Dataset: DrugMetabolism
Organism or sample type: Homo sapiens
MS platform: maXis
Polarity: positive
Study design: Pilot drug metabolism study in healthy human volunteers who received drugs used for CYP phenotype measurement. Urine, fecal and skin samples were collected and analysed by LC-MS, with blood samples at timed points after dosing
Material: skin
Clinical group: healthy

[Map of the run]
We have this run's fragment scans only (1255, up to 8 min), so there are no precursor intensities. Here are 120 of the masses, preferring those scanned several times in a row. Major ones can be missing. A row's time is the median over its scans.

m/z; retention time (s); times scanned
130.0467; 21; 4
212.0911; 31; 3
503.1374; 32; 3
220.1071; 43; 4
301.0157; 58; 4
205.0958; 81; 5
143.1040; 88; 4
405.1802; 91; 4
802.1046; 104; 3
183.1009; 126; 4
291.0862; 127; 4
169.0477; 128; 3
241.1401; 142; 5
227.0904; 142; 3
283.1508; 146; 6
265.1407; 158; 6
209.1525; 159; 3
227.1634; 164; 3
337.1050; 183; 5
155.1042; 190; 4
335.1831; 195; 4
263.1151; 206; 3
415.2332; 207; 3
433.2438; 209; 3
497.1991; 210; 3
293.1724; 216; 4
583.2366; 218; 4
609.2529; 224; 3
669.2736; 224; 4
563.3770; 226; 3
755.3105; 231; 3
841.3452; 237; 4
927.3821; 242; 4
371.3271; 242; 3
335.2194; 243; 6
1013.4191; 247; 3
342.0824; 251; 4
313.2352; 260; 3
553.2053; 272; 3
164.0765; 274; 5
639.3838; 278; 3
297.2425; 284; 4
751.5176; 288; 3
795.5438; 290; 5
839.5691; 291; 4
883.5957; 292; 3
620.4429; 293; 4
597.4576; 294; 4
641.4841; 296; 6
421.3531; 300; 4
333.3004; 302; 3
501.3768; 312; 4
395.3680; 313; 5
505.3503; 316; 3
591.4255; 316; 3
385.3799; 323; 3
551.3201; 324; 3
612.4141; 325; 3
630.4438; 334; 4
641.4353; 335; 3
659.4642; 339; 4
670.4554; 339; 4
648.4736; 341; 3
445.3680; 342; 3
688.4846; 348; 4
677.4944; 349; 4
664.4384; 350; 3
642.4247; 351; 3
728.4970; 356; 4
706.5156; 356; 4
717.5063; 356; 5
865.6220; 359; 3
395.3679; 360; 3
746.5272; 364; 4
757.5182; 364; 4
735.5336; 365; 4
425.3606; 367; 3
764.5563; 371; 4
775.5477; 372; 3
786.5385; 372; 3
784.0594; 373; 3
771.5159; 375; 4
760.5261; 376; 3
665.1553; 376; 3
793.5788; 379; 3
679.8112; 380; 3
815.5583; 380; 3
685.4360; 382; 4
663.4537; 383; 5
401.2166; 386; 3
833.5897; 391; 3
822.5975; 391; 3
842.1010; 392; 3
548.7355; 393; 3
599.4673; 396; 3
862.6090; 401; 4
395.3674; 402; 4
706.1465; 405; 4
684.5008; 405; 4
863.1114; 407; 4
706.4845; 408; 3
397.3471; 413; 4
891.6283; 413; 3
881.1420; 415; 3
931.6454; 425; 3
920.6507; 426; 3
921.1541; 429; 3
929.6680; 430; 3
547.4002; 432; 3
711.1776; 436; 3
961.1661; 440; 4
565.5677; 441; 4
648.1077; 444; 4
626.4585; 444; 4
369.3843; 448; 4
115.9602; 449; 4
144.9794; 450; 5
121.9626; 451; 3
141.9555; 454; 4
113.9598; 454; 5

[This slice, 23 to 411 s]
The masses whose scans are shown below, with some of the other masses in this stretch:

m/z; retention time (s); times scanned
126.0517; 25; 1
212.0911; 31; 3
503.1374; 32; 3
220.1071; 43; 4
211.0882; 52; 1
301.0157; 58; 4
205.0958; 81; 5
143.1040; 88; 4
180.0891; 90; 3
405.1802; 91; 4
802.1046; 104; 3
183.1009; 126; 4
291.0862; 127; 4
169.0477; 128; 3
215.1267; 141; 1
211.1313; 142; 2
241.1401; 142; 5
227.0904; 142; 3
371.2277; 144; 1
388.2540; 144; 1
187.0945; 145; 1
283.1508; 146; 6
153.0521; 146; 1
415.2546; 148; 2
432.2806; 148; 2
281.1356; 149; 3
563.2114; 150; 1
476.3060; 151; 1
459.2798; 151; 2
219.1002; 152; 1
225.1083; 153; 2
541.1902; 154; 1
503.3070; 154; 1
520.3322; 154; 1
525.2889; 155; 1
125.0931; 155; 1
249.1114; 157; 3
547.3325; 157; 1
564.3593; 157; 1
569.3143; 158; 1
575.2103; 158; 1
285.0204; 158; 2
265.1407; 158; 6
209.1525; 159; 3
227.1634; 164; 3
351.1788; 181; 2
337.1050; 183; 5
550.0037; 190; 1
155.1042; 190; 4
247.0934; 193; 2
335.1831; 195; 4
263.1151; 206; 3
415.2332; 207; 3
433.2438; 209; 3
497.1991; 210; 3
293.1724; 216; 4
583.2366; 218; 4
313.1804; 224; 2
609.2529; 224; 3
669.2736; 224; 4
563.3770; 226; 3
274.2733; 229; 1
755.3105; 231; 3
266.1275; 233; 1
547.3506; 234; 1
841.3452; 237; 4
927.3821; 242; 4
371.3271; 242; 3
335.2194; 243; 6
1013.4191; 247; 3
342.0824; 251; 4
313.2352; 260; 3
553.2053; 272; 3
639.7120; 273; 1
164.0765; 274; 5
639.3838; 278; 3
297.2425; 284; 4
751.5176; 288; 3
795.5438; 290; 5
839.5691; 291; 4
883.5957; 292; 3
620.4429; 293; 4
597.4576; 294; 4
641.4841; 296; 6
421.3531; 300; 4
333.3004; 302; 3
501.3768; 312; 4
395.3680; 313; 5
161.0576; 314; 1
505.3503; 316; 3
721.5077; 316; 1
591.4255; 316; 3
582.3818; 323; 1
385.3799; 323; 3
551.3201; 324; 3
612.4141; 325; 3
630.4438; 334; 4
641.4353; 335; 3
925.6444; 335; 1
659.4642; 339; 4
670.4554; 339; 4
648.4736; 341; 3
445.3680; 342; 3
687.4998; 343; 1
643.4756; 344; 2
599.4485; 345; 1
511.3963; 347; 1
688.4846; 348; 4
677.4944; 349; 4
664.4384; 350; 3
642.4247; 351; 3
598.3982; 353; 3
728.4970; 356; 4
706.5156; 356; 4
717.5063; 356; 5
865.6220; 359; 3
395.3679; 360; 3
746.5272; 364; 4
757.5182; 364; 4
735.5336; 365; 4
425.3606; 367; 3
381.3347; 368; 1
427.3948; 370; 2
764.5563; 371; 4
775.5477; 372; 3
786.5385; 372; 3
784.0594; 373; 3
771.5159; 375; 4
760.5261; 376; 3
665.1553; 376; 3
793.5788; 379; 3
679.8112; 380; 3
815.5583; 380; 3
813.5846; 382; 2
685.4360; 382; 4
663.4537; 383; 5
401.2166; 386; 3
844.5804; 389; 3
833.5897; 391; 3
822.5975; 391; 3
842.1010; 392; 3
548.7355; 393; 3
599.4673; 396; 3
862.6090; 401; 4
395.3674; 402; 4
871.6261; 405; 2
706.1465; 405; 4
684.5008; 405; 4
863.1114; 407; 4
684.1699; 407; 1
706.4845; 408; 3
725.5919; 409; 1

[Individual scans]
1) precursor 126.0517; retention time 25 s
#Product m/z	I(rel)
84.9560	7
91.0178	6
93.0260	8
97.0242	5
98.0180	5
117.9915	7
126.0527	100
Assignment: Best ion formula, uncertain: C4H9NNaO2+. This ion alone may not settle the call.

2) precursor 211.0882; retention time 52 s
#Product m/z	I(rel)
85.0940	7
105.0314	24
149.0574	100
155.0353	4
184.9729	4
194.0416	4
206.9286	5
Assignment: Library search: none. Formula candidates: C11H16O2P+ 0.10.

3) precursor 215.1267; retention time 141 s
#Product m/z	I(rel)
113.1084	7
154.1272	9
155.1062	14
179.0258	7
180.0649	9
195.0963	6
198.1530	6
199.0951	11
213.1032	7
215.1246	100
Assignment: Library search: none. No confident formula. Neutral losses: C2H4O2 to 155.1062. By mass alone: 113.1084 C6H13N2+.

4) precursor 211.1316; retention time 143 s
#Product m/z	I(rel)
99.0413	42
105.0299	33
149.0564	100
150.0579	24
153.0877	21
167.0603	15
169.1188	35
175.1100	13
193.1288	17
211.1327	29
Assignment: Ion formula C12H19O3+; adduct and structure open. This scan alone may not settle the call. Some main peaks are unassigned, so the spectrum may be mixed.

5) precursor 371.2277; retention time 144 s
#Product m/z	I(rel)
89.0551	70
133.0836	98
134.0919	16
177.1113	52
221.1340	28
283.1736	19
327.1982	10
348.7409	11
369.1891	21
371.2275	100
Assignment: Ion formula C16H35O9+; adduct and structure open. This scan alone may not settle the call. Some main peaks are unassigned, so the spectrum may be mixed.

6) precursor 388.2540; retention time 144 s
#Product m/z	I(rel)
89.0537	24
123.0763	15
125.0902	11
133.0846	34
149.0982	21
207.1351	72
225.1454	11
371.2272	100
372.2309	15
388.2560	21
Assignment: [M+NH4]+ of C16H34O9, probably Octaethylene glycol, OCCOCCOCCOCCOCCOCCOCCOCCO. Class: Organooxygen compounds. This scan alone may not settle the call.
Fragment ions: 133.0846 C6H13O3+ from *CCOCCOCCO | 207.1351 C13H19O2+ | 225.1454 C13H21O3+ | 371.2272 C16H35O9+ (loss of NH3) | 388.2560 C16H38NO9+ (precursor)
Possible structures for C16H34O9 [M+NH4]+ (probability): Octaethylene glycol, OCCOCCOCCOCCOCCOCCOCCOCCO, p=0.85 | none of these, p=0.15

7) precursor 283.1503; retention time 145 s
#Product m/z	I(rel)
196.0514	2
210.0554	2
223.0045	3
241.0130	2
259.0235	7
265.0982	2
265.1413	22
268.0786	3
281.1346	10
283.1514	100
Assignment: Best ion formula, uncertain: C13H24NaO5+. This scan alone may not settle the call.

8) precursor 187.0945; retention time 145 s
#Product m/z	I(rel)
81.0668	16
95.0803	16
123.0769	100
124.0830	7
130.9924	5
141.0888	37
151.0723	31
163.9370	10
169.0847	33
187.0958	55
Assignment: Ion formula C9H15O4+; adduct and structure open. This scan alone may not settle the call.

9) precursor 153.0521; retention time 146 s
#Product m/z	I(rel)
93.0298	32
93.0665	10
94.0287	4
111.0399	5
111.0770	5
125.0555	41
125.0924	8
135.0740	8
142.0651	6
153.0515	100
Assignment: Best ion formula, uncertain: C6H10NaO3+.
Fragment ions: 93.0298 C4H6NaO+ (loss of C2H4O2) | 111.0399 C4H8NaO2+ (loss of C2H2O) | 125.0555 C5H10NaO2+ (loss of CO) | 153.0515 C6H10NaO3+ (precursor)

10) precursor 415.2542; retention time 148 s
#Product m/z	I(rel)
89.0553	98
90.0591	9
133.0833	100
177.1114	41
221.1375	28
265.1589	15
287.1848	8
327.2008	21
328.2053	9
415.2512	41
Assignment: Ion formula C18H39O10+; adduct and structure open. Some main peaks are unassigned, so the spectrum may be mixed.

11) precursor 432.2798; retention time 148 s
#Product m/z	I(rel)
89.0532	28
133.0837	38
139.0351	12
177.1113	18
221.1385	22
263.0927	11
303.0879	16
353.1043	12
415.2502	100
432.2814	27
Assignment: Best ion formula, uncertain: C18H42NO10+. This ion alone may not settle the call.
Fragment ions: 133.0837 C6H13O3+ | 177.1113 C8H17O4+ | 221.1385 C10H21O5+ | 415.2502 C18H39O10+ (loss of NH3) | 432.2814 C18H42NO10+ (precursor)

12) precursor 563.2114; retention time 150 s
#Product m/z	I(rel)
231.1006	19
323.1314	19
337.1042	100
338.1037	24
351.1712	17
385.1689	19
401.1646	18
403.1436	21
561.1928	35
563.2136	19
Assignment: Best ion formula, uncertain: C28H35O12+. This scan alone may not settle the call.
Fragment ions: 231.1006 C14H15O3+ | 323.1314 C13H23O9+ | 337.1042 C20H17O5+ | 351.1712 C26H23O+ | 563.2136 C28H35O12+ (precursor)

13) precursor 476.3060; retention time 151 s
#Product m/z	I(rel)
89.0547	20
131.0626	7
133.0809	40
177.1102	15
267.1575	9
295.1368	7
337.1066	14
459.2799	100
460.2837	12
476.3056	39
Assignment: [M+NH4]+ of C20H42O11, probably decaethylene glycol, OCCOCCOCCOCCOCCOCCOCCOCCOCCOCCO. This scan alone may not settle the call.
Fragment ions: 177.1102 C8H17O4+ from *CCOCCOCCOCCO | 459.2799 C20H43O11+ (loss of NH3) | 476.3056 C20H46NO11+ (precursor)
Possible structures for C20H42O11 [M+NH4]+ (probability): decaethylene glycol, OCCOCCOCCOCCOCCOCCOCCOCCOCCOCCO, p=0.79 | COC(COCCOCCOCCOCCOCCOCCOCCOCCO)OC, p=0.03 | none of these, p=0.18

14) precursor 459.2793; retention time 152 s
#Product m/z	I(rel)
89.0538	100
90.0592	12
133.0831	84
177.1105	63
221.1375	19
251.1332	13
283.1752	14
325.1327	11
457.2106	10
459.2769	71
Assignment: Appears at about the same time as scan 13, and the two masses fit one molecule, C20H42O11, as [M+NH4]+ there and [M+H]+ here. So this ion is probably C20H43O11+.

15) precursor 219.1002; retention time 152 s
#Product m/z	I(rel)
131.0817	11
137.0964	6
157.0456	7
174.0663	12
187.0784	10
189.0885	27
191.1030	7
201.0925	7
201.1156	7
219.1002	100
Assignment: Ion formula C13H15O3+; adduct and structure open. This scan alone may not settle the call.

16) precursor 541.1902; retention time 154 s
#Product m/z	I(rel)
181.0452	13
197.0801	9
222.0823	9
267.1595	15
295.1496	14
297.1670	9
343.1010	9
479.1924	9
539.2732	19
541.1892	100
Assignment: Best ion formula, uncertain: C23H34NaO13+. This ion alone may not settle the call.
Fragment ions: 181.0452 C7H10NaO4+ | 197.0801 C10H13O4+ | 267.1595 C15H23O4+ | 541.1892 C23H34NaO13+ (precursor)

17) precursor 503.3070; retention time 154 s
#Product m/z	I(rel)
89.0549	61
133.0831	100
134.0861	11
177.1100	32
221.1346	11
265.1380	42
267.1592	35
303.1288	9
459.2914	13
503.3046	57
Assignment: Best ion formula, uncertain: C22H47O12+. Some main peaks are unassigned, so the spectrum may be mixed.

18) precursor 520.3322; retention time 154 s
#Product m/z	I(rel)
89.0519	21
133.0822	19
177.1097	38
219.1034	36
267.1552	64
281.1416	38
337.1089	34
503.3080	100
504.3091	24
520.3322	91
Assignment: Best ion formula, uncertain: C22H50NO12+. This scan alone may not settle the call.

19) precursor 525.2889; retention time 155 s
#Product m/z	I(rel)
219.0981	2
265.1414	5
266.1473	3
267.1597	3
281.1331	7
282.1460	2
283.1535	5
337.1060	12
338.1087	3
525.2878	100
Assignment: [M+Na]+ of C22H46O12, probably undecaethylene glycol, OCCOCCOCCOCCOCCOCCOCCOCCOCCOCCOCCO. Class: Organooxygen compounds. This ion alone may not settle the call.
Fragment ions: 267.1597 C15H23O4+ | 283.1535 C15H23O5+ | 337.1060 C11H22NaO10+ | 525.2878 C22H46NaO12+ (precursor)

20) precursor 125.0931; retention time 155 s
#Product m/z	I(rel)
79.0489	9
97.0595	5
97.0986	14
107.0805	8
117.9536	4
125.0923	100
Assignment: Best ion formula, uncertain: C6H14NaO+. This scan alone may not settle the call.

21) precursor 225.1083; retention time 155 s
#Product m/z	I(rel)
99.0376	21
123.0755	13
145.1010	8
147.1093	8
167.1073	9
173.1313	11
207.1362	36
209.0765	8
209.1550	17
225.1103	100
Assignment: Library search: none. No confident formula.

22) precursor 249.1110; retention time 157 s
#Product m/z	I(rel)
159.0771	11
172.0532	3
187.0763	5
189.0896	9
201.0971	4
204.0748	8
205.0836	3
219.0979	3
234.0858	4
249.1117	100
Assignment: Ion formula C14H17O4+; adduct and structure open. This scan alone may not settle the call.

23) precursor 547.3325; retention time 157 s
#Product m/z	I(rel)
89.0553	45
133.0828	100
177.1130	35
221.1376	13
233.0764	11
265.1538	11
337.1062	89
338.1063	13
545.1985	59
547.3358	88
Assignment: Ion formula C24H51O13+; adduct and structure open. Some main peaks are unassigned, so the spectrum may be mixed.

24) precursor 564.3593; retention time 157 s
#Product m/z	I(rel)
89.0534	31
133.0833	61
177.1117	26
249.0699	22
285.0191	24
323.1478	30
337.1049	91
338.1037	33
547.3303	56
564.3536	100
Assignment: Ion formula C24H54NO13+; adduct and structure open. This scan alone may not settle the call.

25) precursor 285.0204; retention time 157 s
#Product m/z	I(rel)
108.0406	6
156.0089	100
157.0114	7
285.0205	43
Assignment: Tentatively Sulfaclozine, Nc1ccc(S(=O)(=O)Nc2cncc(Cl)n2)cc1 (C10H9ClN4O2S, [M+H]+). Class: Benzene and substituted derivatives. This scan alone may not settle the call.
Possible structures for C10H9ClN4O2S [M+H]+ (probability): Sulfaclozine, Nc1ccc(S(=O)(=O)Nc2cncc(Cl)n2)cc1, p=0.52 | Sulfachloropyridazine, Nc1ccc(S(=O)(=O)Nc2ccc(Cl)nn2)cc1, p=0.32 | sulfachlorpyrazine, Nc1ccc(S(=O)(=O)Nc2cnc(Cl)cn2)cc1, p=0.04 | none of these, p=0.12

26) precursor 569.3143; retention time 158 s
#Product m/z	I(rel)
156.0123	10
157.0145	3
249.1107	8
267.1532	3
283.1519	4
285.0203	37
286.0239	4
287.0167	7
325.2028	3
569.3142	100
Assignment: [M+Na]+ of C24H50O13, probably dodecaethylene glycol, OCCOCCOCCOCCOCCOCCOCCOCCOCCOCCOCCOCCO. This ion alone may not settle the call.

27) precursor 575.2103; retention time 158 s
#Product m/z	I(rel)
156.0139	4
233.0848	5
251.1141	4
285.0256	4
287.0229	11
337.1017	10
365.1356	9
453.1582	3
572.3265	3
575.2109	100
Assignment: Best ion formula, uncertain: C27H36NaO12+. This scan alone may not settle the call.
Fragment ions: 251.1141 C10H19O7+ | 285.0256 C11H9O9+ | 337.1017 C18H18NaO5+ | 365.1356 C20H22NaO5+ | 575.2109 C27H36NaO12+ (precursor)

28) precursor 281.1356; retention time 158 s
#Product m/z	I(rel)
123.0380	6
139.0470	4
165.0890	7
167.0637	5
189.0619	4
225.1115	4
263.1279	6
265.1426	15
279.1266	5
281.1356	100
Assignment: Best ion formula, uncertain: C15H21O5+. This scan alone may not settle the call.

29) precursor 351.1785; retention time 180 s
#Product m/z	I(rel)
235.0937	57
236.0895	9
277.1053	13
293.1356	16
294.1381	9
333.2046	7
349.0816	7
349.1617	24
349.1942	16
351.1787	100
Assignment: Best ion formula, uncertain: C17H28NaO6+. The call may need more than this one scan.
Fragment ions: 235.0937 C11H16NaO4+ | 277.1053 C13H18NaO5+ (loss of C4H10O) | 351.1787 C17H28NaO6+ (precursor)

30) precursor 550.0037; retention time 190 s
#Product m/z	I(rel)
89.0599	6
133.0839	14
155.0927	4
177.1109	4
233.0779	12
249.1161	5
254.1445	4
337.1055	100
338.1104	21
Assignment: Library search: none. No confident formula. By mass alone: 89.0599 C4H9O2+.

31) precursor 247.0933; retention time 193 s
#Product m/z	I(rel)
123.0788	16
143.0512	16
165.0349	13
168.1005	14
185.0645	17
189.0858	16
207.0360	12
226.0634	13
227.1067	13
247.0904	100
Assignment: Best ion formula, uncertain: C12H16NaO4+. This scan alone may not settle the call.

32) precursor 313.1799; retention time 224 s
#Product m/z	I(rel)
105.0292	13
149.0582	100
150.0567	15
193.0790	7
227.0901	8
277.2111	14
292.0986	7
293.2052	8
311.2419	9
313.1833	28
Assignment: Ion C20H25O3+, likely [M+H]+ of C20H24O3; structure open.
Fragment ions: 149.0582 C9H9O2+

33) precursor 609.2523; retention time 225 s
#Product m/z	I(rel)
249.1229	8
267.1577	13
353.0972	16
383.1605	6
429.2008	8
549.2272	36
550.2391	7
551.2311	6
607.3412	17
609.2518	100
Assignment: Best ion formula, uncertain: C28H42NaO13+. This scan alone may not settle the call.
Fragment ions: 249.1229 C16H18NaO+ | 549.2272 C26H38NaO11+ (loss of C2H4O2) | 609.2518 C28H42NaO13+ (precursor)

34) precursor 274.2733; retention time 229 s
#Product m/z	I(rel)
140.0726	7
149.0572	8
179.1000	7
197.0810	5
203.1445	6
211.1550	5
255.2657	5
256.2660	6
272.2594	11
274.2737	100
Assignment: Best ion formula, uncertain: C16H36NO2+. This scan alone may not settle the call.

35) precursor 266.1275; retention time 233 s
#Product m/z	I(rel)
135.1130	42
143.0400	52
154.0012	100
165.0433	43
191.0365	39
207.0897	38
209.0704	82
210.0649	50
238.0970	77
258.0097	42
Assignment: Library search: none. No confident formula. Neutral losses: C2H4 to 238.0970, C4H8 to 210.0649.

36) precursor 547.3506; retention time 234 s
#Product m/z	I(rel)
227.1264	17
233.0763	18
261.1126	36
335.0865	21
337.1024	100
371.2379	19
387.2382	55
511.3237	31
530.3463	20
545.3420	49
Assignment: Best ion formula, uncertain: C28H51O10+. This scan alone may not settle the call.

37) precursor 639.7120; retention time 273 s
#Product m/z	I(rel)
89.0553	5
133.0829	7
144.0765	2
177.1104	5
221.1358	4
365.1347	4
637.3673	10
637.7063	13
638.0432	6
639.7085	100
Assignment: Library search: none. No confident formula.

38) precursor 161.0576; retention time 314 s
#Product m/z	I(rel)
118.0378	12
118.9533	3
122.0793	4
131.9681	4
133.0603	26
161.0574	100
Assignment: Best ion formula, uncertain: C8H10NaO2+. This scan alone may not settle the call.
Fragment ions: 133.0603 C7H10NaO+ (loss of CO) | 161.0574 C8H10NaO2+ (precursor)

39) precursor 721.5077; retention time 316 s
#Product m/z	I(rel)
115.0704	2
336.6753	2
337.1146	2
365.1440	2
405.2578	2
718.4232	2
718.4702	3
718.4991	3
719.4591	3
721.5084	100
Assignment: Ion formula C36H74NaO12+; adduct and structure open. This ion alone may not settle the call.

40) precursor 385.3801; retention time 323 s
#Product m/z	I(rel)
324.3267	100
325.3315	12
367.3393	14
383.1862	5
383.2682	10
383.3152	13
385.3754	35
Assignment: Ion C23H49N2O2+, likely [M+H]+ of C23H48N2O2; structure open. This scan alone may not settle the call.
Fragment ions: 324.3267 C21H42NO+ (loss of C2H7NO) | 385.3754 C23H49N2O2+ (precursor)
Possible structures for C23H48N2O2 [M+H]+ (probability): N,N-dimethyl-3-(octadecanoylamino)propan-1-amine oxide, CCCCCCCCCCCCCCCCCC(=O)NCCC[N+](C)(C)[O-], p=0.31 | none of these, p=0.69

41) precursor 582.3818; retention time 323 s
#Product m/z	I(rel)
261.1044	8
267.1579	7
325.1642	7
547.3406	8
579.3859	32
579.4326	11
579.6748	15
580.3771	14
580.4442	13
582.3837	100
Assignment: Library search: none. No confident formula. Neutral losses: H2O + NH3 to 547.3406.

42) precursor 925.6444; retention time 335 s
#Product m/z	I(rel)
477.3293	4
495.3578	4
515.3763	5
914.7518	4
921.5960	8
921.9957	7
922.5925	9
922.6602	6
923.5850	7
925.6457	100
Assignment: Best ion formula, uncertain: C46H94NaO16+. This ion alone may not settle the call.

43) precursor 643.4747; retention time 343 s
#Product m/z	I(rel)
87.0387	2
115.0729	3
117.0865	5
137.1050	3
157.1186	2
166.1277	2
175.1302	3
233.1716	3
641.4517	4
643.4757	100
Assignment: Best ion formula, uncertain: C36H67O9+. This scan alone may not settle the call.

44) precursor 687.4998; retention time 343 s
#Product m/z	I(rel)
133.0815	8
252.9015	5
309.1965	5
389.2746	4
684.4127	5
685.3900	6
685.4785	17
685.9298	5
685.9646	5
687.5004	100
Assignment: Best ion formula, uncertain: C36H72NaO10+. This ion alone may not settle the call.

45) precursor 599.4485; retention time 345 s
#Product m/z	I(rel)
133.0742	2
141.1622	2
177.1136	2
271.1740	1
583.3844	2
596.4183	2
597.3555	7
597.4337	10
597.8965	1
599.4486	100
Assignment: Best ion formula, uncertain: C32H64NaO8+. This ion alone may not settle the call.

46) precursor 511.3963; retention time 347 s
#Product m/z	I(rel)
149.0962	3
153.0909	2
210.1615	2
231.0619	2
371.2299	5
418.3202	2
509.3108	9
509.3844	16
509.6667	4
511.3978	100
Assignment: Best ion formula, uncertain: C28H56NaO6+. This ion alone may not settle the call.

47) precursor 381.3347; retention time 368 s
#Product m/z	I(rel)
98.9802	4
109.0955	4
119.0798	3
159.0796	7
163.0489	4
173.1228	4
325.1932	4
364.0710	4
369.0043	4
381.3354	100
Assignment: Ion formula C22H46NaO3+; adduct and structure open. This ion alone may not settle the call.

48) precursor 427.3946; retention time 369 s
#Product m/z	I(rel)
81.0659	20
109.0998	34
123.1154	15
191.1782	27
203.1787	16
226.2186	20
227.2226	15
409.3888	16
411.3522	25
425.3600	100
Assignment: Ion formula C30H51O+; adduct and structure open. This scan alone may not settle the call.

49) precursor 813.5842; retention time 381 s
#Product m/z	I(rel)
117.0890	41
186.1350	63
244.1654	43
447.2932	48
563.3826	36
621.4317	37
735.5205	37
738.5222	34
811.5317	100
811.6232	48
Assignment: Best ion formula, uncertain: C47H83NaO7P+. This ion alone may not settle the call.

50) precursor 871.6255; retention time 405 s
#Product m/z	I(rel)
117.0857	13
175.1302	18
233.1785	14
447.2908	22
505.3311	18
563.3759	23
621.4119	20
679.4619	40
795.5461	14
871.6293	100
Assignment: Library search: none. No confident formula.

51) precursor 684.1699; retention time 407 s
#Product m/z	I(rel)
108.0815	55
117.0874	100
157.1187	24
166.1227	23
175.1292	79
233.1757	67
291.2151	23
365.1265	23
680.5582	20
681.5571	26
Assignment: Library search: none. No confident formula. By mass alone: 108.0815 C7H10N+.

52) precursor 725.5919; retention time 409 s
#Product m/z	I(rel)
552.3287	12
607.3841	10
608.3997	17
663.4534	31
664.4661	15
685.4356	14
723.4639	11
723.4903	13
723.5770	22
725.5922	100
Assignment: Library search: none. No confident formula.

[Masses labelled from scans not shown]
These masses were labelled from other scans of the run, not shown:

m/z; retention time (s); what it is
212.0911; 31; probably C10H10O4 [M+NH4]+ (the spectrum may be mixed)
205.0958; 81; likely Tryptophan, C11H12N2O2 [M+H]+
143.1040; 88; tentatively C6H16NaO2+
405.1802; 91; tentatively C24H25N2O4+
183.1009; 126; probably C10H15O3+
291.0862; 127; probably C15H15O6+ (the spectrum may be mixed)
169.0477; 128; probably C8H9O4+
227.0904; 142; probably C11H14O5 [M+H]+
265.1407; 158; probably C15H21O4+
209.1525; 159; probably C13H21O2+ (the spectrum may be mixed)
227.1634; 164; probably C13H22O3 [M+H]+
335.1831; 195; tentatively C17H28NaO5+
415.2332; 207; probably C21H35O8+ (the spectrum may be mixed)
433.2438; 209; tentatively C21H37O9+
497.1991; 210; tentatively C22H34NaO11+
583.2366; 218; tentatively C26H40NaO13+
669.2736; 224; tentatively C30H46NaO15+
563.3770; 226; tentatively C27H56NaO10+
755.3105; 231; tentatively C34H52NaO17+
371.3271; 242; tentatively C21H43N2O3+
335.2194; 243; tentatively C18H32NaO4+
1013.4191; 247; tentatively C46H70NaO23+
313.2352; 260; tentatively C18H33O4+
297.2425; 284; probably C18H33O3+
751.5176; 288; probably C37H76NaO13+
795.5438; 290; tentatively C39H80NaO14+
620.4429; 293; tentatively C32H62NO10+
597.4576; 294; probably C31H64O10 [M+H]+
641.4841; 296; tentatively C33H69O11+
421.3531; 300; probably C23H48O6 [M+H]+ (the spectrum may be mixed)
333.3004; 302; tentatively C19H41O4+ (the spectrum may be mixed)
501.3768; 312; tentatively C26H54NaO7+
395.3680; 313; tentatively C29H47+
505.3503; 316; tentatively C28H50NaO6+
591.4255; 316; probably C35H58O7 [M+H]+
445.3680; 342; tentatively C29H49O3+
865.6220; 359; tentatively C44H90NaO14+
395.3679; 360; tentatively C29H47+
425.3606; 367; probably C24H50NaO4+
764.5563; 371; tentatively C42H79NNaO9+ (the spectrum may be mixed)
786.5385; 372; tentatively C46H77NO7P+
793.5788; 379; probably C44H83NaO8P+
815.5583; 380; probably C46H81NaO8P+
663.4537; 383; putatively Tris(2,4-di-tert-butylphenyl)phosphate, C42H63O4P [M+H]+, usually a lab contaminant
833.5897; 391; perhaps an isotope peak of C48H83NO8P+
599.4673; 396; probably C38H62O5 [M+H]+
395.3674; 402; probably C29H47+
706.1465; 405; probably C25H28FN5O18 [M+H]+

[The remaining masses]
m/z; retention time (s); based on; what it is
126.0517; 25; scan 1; tentatively C4H9NNaO2+
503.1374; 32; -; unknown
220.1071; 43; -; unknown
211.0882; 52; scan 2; unknown
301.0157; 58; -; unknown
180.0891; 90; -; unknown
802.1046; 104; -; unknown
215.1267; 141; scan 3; unknown
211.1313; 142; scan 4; probably C12H19O3+ (the spectrum may be mixed)
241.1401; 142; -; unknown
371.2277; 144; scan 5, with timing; probably [M+H]+ of the molecule that gives 388.2540 (likely Octaethylene glycol), usually a lab contaminant
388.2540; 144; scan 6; likely Octaethylene glycol, C16H34O9 [M+NH4]+, usually a lab contaminant
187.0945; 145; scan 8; probably C9H15O4+
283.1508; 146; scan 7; tentatively C13H24NaO5+
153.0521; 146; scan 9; tentatively C6H10NaO3+
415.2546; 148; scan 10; probably C18H39O10+ (the spectrum may be mixed), in a PEG-type series, so probably a contaminant
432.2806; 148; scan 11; tentatively C18H42NO10+, in a PEG-type series, so probably a contaminant
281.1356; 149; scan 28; tentatively C15H21O5+
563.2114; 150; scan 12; tentatively C28H35O12+
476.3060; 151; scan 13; likely decaethylene glycol, C20H42O11 [M+NH4]+, usually a lab contaminant
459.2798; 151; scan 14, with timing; probably [M+H]+ of the molecule that gives 476.3060 (likely decaethylene glycol), usually a lab contaminant
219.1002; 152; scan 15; probably C13H15O3+
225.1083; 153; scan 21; unknown
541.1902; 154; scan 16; tentatively C23H34NaO13+
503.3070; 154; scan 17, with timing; probably [M+H]+ of the molecule that gives 525.2889 (likely undecaethylene glycol), usually a lab contaminant
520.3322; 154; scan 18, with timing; probably [M+NH4]+ of the molecule that gives 525.2889 (likely undecaethylene glycol), usually a lab contaminant
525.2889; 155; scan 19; likely undecaethylene glycol, C22H46O12 [M+Na]+, usually a lab contaminant
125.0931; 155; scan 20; tentatively C6H14NaO+
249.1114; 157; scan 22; probably C14H17O4+
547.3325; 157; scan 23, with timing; probably [M+H]+ of the molecule that gives 569.3143 (likely dodecaethylene glycol), usually a lab contaminant
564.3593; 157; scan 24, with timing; probably [M+NH4]+ of the molecule that gives 569.3143 (likely dodecaethylene glycol), usually a lab contaminant
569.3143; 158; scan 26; likely dodecaethylene glycol, C24H50O13 [M+Na]+, usually a lab contaminant
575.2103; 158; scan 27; tentatively C27H36NaO12+
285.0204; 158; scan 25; tentatively Sulfaclozine, C10H9ClN4O2S [M+H]+, often an added standard
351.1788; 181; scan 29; tentatively C17H28NaO6+
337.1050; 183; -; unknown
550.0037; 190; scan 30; unknown
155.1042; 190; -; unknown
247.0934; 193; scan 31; tentatively C12H16NaO4+
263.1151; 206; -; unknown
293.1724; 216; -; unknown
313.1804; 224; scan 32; probably C20H24O3 [M+H]+
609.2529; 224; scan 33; tentatively C28H42NaO13+
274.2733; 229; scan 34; tentatively C16H36NO2+
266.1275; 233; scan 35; unknown
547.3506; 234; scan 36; tentatively C28H51O10+
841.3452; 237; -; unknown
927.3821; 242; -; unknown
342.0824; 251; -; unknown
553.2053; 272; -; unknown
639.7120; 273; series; probably a PEG-type polymer or detergent, one of a series with steps of C2H4O
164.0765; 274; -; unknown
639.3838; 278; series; probably a PEG-type polymer or detergent, one of a series with steps of C2H4O
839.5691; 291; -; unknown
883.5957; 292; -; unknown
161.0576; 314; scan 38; tentatively C8H10NaO2+
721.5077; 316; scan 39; probably C36H74NaO12+
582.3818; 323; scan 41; unknown
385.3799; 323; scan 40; probably C23H48N2O2 [M+H]+
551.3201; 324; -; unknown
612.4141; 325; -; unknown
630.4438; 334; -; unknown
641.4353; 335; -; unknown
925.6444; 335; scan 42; tentatively C46H94NaO16+
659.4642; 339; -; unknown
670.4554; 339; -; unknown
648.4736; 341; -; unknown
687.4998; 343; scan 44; tentatively C36H72NaO10+
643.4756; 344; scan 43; tentatively C36H67O9+
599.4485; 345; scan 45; tentatively C32H64NaO8+
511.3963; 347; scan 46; tentatively C28H56NaO6+
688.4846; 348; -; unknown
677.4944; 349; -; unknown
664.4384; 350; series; probably a PEG-type polymer or detergent, one of a series with steps of C2H4O
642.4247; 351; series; probably a PEG-type polymer or detergent, one of a series with steps of C2H4O
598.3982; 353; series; probably a PEG-type polymer or detergent, one of a series with steps of C2H4O
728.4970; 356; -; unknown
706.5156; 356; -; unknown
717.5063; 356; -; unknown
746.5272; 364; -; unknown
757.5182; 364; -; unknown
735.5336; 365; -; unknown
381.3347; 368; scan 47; probably C22H46NaO3+
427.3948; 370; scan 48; probably C30H51O+
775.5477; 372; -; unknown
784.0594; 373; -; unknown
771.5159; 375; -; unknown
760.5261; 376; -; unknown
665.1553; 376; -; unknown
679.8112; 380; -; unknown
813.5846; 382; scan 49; tentatively C47H83NaO7P+
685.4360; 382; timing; probably [M+Na]+ of the molecule that gives 663.4537 (putatively Tris(2,4-di-tert-butylphenyl)phosphate), usually a lab contaminant
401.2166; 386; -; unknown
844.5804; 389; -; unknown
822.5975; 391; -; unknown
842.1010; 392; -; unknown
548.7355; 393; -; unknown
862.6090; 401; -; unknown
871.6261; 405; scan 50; unknown
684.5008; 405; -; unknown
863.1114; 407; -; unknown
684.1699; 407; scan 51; unknown
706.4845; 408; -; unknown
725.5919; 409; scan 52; unknown

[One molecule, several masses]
- At 144 s, 2 masses probably come from one molecule, likely Octaethylene glycol (C16H34O9), usually a lab contaminant: 388.2540 [M+NH4]+ and 371.2277 [M+H]+.
- At 151 s, 2 masses probably come from one molecule, likely decaethylene glycol (C20H42O11), usually a lab contaminant: 476.3060 [M+NH4]+ and 459.2798 [M+H]+.
- At 155 s, 3 masses probably come from one molecule, likely undecaethylene glycol (C22H46O12), usually a lab contaminant: 525.2889 [M+Na]+, 503.3070 [M+H]+ and 520.3322 [M+NH4]+.
- At 158 s, 3 masses probably come from one molecule, likely dodecaethylene glycol (C24H50O13), usually a lab contaminant: 569.3143 [M+Na]+, 547.3325 [M+H]+ and 564.3593 [M+NH4]+.
- At 383 s, 2 masses probably come from one molecule, putatively Tris(2,4-di-tert-butylphenyl)phosphate (C42H63O4P), usually a lab contaminant: 663.4537 [M+H]+ and 685.4360 [M+Na]+.